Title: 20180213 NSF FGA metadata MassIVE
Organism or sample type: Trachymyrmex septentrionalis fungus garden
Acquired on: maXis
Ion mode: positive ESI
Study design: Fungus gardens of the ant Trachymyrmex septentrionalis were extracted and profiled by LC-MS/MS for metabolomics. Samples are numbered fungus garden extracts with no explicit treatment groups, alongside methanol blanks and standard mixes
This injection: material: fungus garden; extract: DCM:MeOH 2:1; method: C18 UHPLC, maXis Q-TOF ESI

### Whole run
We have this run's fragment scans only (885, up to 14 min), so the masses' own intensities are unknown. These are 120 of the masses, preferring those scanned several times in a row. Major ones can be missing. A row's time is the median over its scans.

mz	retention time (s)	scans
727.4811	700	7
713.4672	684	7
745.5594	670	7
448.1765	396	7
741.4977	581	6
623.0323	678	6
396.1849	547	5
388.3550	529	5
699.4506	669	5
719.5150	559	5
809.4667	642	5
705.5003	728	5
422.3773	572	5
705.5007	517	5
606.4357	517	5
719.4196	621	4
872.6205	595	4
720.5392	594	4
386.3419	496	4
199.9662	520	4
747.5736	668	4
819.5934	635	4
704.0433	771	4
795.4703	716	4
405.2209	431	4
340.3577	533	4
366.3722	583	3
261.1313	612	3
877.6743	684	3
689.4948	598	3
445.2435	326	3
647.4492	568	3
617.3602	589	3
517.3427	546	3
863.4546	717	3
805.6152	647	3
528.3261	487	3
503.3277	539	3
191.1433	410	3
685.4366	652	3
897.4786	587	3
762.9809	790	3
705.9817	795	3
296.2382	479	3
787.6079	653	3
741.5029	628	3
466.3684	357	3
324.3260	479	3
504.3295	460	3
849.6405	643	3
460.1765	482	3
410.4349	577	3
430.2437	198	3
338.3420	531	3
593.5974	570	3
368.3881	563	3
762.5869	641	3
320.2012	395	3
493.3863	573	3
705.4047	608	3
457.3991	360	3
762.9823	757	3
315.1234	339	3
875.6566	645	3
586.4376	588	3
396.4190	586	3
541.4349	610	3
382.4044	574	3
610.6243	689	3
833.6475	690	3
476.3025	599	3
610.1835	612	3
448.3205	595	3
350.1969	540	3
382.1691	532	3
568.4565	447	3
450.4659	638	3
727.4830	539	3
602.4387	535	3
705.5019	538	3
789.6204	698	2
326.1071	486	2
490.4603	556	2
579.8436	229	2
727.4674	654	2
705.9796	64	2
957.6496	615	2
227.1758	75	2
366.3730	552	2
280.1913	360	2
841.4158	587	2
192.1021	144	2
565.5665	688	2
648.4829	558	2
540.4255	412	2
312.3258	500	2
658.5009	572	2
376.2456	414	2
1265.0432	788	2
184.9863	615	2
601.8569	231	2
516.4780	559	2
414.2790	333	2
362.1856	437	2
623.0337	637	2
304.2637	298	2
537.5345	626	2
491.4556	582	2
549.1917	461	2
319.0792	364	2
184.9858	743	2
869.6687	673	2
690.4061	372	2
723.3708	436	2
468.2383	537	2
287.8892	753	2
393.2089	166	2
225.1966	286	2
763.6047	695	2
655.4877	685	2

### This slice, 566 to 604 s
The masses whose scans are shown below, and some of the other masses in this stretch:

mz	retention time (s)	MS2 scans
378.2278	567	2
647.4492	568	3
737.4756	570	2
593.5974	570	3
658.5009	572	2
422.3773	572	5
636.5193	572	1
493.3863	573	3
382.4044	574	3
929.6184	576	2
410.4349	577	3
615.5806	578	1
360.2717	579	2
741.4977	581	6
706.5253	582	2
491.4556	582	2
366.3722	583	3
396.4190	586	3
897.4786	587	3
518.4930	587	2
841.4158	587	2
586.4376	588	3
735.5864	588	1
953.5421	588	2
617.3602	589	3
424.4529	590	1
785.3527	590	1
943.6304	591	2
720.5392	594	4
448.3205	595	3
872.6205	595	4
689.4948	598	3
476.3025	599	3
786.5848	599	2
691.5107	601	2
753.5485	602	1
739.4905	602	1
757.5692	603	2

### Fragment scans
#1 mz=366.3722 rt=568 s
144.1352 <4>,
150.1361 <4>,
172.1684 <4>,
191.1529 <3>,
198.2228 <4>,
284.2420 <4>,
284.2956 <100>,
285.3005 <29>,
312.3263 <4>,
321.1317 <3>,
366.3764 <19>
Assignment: Likely N-cyclohexyloctadecanamide, CCCCCCCCCCCCCCCCCC(=O)NC1CCCCC1 or a close isomer (C24H47NO, [M+H]+). (p = 0.72).
Peak assignments:
  366.3764 = C24H48NO+ (precursor)
  284.2956 = C18H38NO+ loss of C6H10

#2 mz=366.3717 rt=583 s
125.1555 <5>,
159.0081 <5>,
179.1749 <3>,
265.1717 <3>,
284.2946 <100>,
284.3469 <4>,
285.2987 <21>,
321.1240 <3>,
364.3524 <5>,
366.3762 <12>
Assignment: Likely N-cyclohexyloctadecanamide, CCCCCCCCCCCCCCCCCC(=O)NC1CCCCC1 or a close isomer (C24H47NO, [M+H]+). A better scan would help confirm this. (p = 0.73).
Peak assignments:
  366.3762 = C24H48NO+ (precursor)
  284.2946 = C18H38NO+ loss of C6H10

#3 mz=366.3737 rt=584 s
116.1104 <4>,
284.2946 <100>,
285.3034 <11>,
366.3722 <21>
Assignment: Likely N-cyclohexyloctadecanamide, CCCCCCCCCCCCCCCCCC(=O)NC1CCCCC1 or a close isomer (C24H47NO, [M+H]+). (p = 0.76).
Peak assignments:
  366.3722 = C24H48NO+ (precursor)
  284.2946 = C18H38NO+ loss of C6H10

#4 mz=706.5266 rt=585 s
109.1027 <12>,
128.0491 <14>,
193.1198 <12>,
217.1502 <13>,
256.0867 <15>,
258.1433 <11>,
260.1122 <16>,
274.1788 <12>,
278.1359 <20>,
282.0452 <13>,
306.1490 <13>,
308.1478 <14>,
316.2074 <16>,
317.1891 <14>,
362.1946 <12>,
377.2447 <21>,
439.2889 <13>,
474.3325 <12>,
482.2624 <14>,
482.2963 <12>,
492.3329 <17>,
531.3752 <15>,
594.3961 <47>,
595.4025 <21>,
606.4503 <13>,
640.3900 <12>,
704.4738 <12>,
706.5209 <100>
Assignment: Candidate ion formulas, none certain: C41H72NO8+ 0.18. Fragments with one fitting formula: 128.0491 C9H6N+.

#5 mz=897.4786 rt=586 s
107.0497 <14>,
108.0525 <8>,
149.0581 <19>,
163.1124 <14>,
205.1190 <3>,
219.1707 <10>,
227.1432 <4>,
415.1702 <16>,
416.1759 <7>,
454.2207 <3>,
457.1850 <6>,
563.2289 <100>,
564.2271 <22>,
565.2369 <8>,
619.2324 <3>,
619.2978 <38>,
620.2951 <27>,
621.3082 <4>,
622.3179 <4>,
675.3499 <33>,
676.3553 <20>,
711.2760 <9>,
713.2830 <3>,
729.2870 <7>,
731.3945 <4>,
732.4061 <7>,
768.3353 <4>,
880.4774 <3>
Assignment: Tentative composition C53H69O12+. (p = 0.57).
Peak assignments:
  729.2870 = C41H45O12+ loss of C12H24
  711.2760 = C41H43O11+ loss of C12H26O
  675.3499 = C40H51O9+
  621.3082 = C36H45O9+
  563.2289 = C32H35O9+
  457.1850 = C25H29O8+
  415.1702 = C30H23O2+
  163.1124 = C11H15O+
  149.0581 = C9H9O2+
  107.0497 = C7H7O+
Possible structures for C53H68O12 [M+H]+ (probability):
  CC(C)(C)c1cc(CCC(=O)OCC(COC(=O)CCc2ccc(O)cc2)(COC(=O)CCc2ccc(O)cc2)COC(=O)CCc2cc(C(C)(C)C)c(O)c(C(C)(C)C)c2)ccc1O (in silico), p=0.14
  not listed, p=0.86

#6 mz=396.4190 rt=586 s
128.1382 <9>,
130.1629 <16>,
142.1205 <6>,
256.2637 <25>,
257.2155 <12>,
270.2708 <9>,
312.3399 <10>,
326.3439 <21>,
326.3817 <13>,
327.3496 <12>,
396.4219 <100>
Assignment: Tentative composition C26H54NO+.

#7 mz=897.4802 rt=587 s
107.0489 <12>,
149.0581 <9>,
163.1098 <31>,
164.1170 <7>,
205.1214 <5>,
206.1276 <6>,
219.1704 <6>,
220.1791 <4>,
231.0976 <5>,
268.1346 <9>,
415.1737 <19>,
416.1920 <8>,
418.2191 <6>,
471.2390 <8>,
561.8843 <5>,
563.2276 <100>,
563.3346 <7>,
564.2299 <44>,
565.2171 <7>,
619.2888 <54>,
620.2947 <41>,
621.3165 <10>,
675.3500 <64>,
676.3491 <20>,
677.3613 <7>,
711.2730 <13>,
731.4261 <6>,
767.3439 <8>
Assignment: Tentative composition C53H69O12+. (p = 0.57).
Peak assignments:
  767.3439 = C45H51O11+ loss of C8H18O
  731.4261 = C48H59O6+ loss of C5H10O6
  711.2730 = C41H43O11+ loss of C12H26O
  677.3613 = C40H53O9+
  675.3500 = C40H51O9+
  621.3165 = C40H45O6+
  619.2888 = C36H43O9+
  565.2171 = C35H33O7+
  563.3346 = C35H47O6+
  563.2276 = C32H35O9+
  415.1737 = C23H27O7+
  205.1214 = C13H17O2+
  149.0581 = C9H9O2+
  107.0489 = C7H7O+
Possible structures for C53H68O12 [M+H]+ (probability):
  CC(C)(C)c1cc(CCC(=O)OCC(COC(=O)CCc2ccc(O)cc2)(COC(=O)CCc2ccc(O)cc2)COC(=O)CCc2cc(C(C)(C)C)c(O)c(C(C)(C)C)c2)ccc1O (in silico), p=0.14
  not listed, p=0.86

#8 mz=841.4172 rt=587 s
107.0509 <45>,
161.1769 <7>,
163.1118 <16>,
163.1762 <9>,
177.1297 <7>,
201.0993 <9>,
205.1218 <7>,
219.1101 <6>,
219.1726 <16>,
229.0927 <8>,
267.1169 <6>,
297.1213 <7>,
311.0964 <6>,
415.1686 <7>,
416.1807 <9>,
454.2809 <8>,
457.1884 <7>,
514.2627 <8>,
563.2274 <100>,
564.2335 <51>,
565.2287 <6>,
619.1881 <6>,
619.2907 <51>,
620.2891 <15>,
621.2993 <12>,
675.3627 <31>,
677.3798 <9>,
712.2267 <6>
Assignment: [M+H]+ of C49H60O12; best candidate, uncertain: CC(C)(C)c1cc(CCC(=O)OCC(COC(=O)CCc2ccc(O)cc2)(COC(=O)CCc2ccc(O)cc2)COC(=O)CCc2ccc(O)cc2)cc(C(C)(C)C)c1O. (p = 0.59). Likely class: Carboxylic acids and derivatives.
Peak assignments:
  677.3798 = C44H53O6+ loss of C5H8O6
  675.3627 = C44H51O6+ loss of C5H10O6
  621.2993 = C36H45O9+
  619.2907 = C36H43O9+
  565.2287 = C28H37O12+
  563.2274 = C32H35O9+
  457.1884 = C25H29O8+
  415.1686 = C30H23O2+
  311.0964 = C11H19O10+
  267.1169 = C21H15+
  229.0927 = C7H17O8+
  219.1726 = C15H23O+
  205.1218 = C13H17O2+
  163.1118 = C11H15O+
Possible structures for C49H60O12 [M+H]+ (probability):
  CC(C)(C)c1cc(CCC(=O)OCC(COC(=O)CCc2ccc(O)cc2)(COC(=O)CCc2ccc(O)cc2)COC(=O)CCc2ccc(O)cc2)cc(C(C)(C)C)c1O, p=0.59
  not listed, p=0.41

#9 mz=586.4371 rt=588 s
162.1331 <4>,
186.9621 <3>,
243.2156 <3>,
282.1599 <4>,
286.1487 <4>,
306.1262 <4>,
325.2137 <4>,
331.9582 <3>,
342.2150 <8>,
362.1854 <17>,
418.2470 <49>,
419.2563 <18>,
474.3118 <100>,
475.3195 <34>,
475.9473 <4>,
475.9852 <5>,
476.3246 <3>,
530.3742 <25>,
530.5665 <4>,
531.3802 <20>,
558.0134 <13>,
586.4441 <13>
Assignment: C36H61NO3P+; most likely C36H60NO3P as [M+H]+. No structure assigned. (p = 0.80).
Peak assignments:
  530.3742 = C32H53NO3P+ loss of C4H8
  474.3118 = C28H45NO3P+ loss of C8H16
  418.2470 = C24H37NO3P+ loss of C12H24
  362.1854 = C20H29NO3P+
Possible structures for C36H60NO3P [M+H]+ (probability):
  CCCCN(CCCC)P(=O)(Oc1ccc(C(C)(C)C)cc1C(C)(C)C)Oc1ccc(C(C)(C)C)cc1C(C)(C)C (in silico), p=0.11
  CC(C)(C)c1cc(C(C)(C)C)c(OP(N)(=O)Oc2c(C(C)(C)C)cc(C(C)(C)C)cc2C(C)(C)C)c(C(C)(C)C)c1 (in silico), p=0.03
  not listed, p=0.86

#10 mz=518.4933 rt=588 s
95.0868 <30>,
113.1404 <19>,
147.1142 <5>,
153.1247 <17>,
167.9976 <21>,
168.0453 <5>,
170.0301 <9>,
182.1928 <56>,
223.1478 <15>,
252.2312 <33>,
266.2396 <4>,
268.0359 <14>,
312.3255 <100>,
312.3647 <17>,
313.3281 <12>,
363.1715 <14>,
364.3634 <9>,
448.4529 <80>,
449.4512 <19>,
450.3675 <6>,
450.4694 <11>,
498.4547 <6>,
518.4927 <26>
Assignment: Tentative composition C34H64NO2+. A better scan would help confirm this.

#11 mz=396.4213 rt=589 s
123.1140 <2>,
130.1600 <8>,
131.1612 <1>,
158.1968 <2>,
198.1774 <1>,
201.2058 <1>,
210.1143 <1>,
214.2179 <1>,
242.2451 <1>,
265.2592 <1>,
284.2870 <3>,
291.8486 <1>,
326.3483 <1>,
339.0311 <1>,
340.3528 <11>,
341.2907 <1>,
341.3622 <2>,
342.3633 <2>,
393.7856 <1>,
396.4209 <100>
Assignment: Tentative composition C26H54NO+. A better scan would help confirm this.

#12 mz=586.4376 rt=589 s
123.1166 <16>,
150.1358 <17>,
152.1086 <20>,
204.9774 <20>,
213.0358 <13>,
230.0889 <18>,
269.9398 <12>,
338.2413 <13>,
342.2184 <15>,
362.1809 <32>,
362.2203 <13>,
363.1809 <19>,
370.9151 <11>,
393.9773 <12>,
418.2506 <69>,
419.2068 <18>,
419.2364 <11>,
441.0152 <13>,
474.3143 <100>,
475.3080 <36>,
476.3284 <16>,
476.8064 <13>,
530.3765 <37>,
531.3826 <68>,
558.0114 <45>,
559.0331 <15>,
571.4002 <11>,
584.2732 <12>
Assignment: Tentative composition C36H61NO3P+. A better scan would help confirm this.

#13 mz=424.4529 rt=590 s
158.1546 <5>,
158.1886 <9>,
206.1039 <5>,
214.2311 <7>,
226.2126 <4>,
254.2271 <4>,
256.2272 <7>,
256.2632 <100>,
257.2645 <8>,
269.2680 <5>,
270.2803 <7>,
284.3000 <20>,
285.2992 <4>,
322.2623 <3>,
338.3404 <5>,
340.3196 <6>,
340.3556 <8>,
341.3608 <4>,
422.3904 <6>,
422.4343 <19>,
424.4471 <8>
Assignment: Likely N-dodecylhexadecanamide, CCCCCCCCCCCCCCCC(=O)NCCCCCCCCCCCC or a close isomer (C28H57NO, [M+H]+). (p = 0.72).
Peak assignments:
  424.4471 = C28H58NO+ (precursor)
  340.3556 = C22H46NO+ loss of C6H12
  338.3404 = C22H44NO+ loss of C6H14
  270.2803 = C17H36NO+ loss of C11H22
  256.2632 = C16H34NO+ loss of C12H24
  158.1886 = C10H24N+
  158.1546 = C9H20NO+

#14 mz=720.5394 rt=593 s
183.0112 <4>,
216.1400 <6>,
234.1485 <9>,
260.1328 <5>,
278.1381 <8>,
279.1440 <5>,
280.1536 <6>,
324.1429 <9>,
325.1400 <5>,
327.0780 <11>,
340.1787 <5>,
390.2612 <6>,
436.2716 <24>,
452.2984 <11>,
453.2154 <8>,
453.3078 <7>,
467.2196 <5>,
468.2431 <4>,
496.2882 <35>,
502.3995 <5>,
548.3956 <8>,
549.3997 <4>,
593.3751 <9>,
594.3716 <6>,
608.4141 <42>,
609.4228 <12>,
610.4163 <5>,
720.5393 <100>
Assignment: Candidate ion formulas, none certain: C42H74NO8+ 0.27.

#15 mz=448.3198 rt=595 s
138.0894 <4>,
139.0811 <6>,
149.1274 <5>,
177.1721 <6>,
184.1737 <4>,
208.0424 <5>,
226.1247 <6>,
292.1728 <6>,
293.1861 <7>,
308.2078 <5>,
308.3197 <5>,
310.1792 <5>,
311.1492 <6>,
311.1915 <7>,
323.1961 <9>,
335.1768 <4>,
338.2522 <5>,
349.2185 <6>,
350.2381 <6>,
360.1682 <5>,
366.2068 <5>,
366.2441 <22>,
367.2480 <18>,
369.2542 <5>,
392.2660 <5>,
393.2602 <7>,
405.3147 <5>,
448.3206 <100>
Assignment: Neutral losses: HNCO to 405.3147. Fragments with one fitting formula: 149.1274 C6H17N2O2+.

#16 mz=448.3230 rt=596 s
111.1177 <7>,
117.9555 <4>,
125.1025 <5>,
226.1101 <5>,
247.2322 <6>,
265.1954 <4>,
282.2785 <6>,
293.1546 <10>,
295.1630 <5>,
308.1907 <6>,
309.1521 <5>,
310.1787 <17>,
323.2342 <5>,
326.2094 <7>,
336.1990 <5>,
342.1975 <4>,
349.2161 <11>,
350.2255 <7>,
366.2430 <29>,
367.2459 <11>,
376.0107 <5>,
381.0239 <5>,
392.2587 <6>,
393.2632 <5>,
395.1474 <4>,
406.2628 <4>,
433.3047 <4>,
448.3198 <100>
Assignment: Neutral losses: C4H8 to 392.2587. Fragments with one fitting formula: 111.1177 C8H15+.

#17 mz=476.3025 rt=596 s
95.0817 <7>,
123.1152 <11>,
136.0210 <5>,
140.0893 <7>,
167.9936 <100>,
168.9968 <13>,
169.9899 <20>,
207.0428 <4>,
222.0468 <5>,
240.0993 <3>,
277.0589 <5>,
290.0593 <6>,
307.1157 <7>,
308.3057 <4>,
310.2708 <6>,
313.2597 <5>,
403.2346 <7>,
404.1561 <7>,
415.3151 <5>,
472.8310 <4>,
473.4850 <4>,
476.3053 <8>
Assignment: Candidate ion formulas, none certain: C24H46NO6S+ 0.18.

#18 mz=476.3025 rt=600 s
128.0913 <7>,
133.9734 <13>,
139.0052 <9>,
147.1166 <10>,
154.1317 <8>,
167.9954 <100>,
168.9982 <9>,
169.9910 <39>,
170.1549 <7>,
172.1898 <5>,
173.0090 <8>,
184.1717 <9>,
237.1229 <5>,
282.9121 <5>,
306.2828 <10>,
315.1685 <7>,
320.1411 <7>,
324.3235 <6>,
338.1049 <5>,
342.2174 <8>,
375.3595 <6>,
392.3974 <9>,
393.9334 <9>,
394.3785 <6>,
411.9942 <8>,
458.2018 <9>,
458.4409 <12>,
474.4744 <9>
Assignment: Fragments with one fitting formula: 170.1549 C10H20NO+, 147.1166 C11H15+.

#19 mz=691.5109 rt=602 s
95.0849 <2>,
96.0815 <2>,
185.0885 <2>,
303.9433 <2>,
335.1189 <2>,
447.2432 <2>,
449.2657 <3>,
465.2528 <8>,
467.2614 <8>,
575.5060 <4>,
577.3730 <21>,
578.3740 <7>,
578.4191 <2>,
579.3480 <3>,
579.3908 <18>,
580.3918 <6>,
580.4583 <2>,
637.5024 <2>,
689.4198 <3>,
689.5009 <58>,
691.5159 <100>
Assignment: Tentative composition C39H72NaO8+. Another ion of the same compound would help confirm this.

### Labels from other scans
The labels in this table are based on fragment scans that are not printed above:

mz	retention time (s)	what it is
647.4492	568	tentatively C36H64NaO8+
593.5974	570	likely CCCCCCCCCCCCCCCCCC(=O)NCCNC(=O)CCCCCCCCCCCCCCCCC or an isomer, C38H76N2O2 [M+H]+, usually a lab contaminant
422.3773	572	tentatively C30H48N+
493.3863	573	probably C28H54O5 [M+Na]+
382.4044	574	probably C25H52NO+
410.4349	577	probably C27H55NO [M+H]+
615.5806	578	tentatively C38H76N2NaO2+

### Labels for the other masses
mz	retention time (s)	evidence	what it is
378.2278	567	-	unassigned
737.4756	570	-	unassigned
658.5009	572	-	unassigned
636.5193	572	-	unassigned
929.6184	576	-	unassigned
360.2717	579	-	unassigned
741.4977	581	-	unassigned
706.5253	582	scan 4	unassigned
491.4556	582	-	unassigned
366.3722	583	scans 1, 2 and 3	likely N-cyclohexyloctadecanamide or an isomer, C24H47NO [M+H]+, usually a lab contaminant
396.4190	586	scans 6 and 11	tentatively C26H54NO+
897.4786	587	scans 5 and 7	tentatively C53H69O12+
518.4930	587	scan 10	tentatively C34H64NO2+
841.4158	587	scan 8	tentatively CC(C)(C)c1cc(CCC(=O)OCC(COC(=O)CCc2ccc(O)cc2)(COC(=O)CCc2ccc(O)cc2)COC(=O)CCc2ccc(O)cc2)cc(C(C)(C)C)c1O, C49H60O12 [M+H]+, usually a lab contaminant
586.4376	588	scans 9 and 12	probably C36H60NO3P [M+H]+
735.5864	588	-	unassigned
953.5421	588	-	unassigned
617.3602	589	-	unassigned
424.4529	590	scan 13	likely N-dodecylhexadecanamide or an isomer, C28H57NO [M+H]+, usually a lab contaminant
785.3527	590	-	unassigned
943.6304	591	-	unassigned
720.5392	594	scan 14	unassigned
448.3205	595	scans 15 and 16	unassigned
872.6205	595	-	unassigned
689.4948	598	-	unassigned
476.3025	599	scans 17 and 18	unassigned
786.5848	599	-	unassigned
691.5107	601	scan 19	tentatively C39H72NaO8+
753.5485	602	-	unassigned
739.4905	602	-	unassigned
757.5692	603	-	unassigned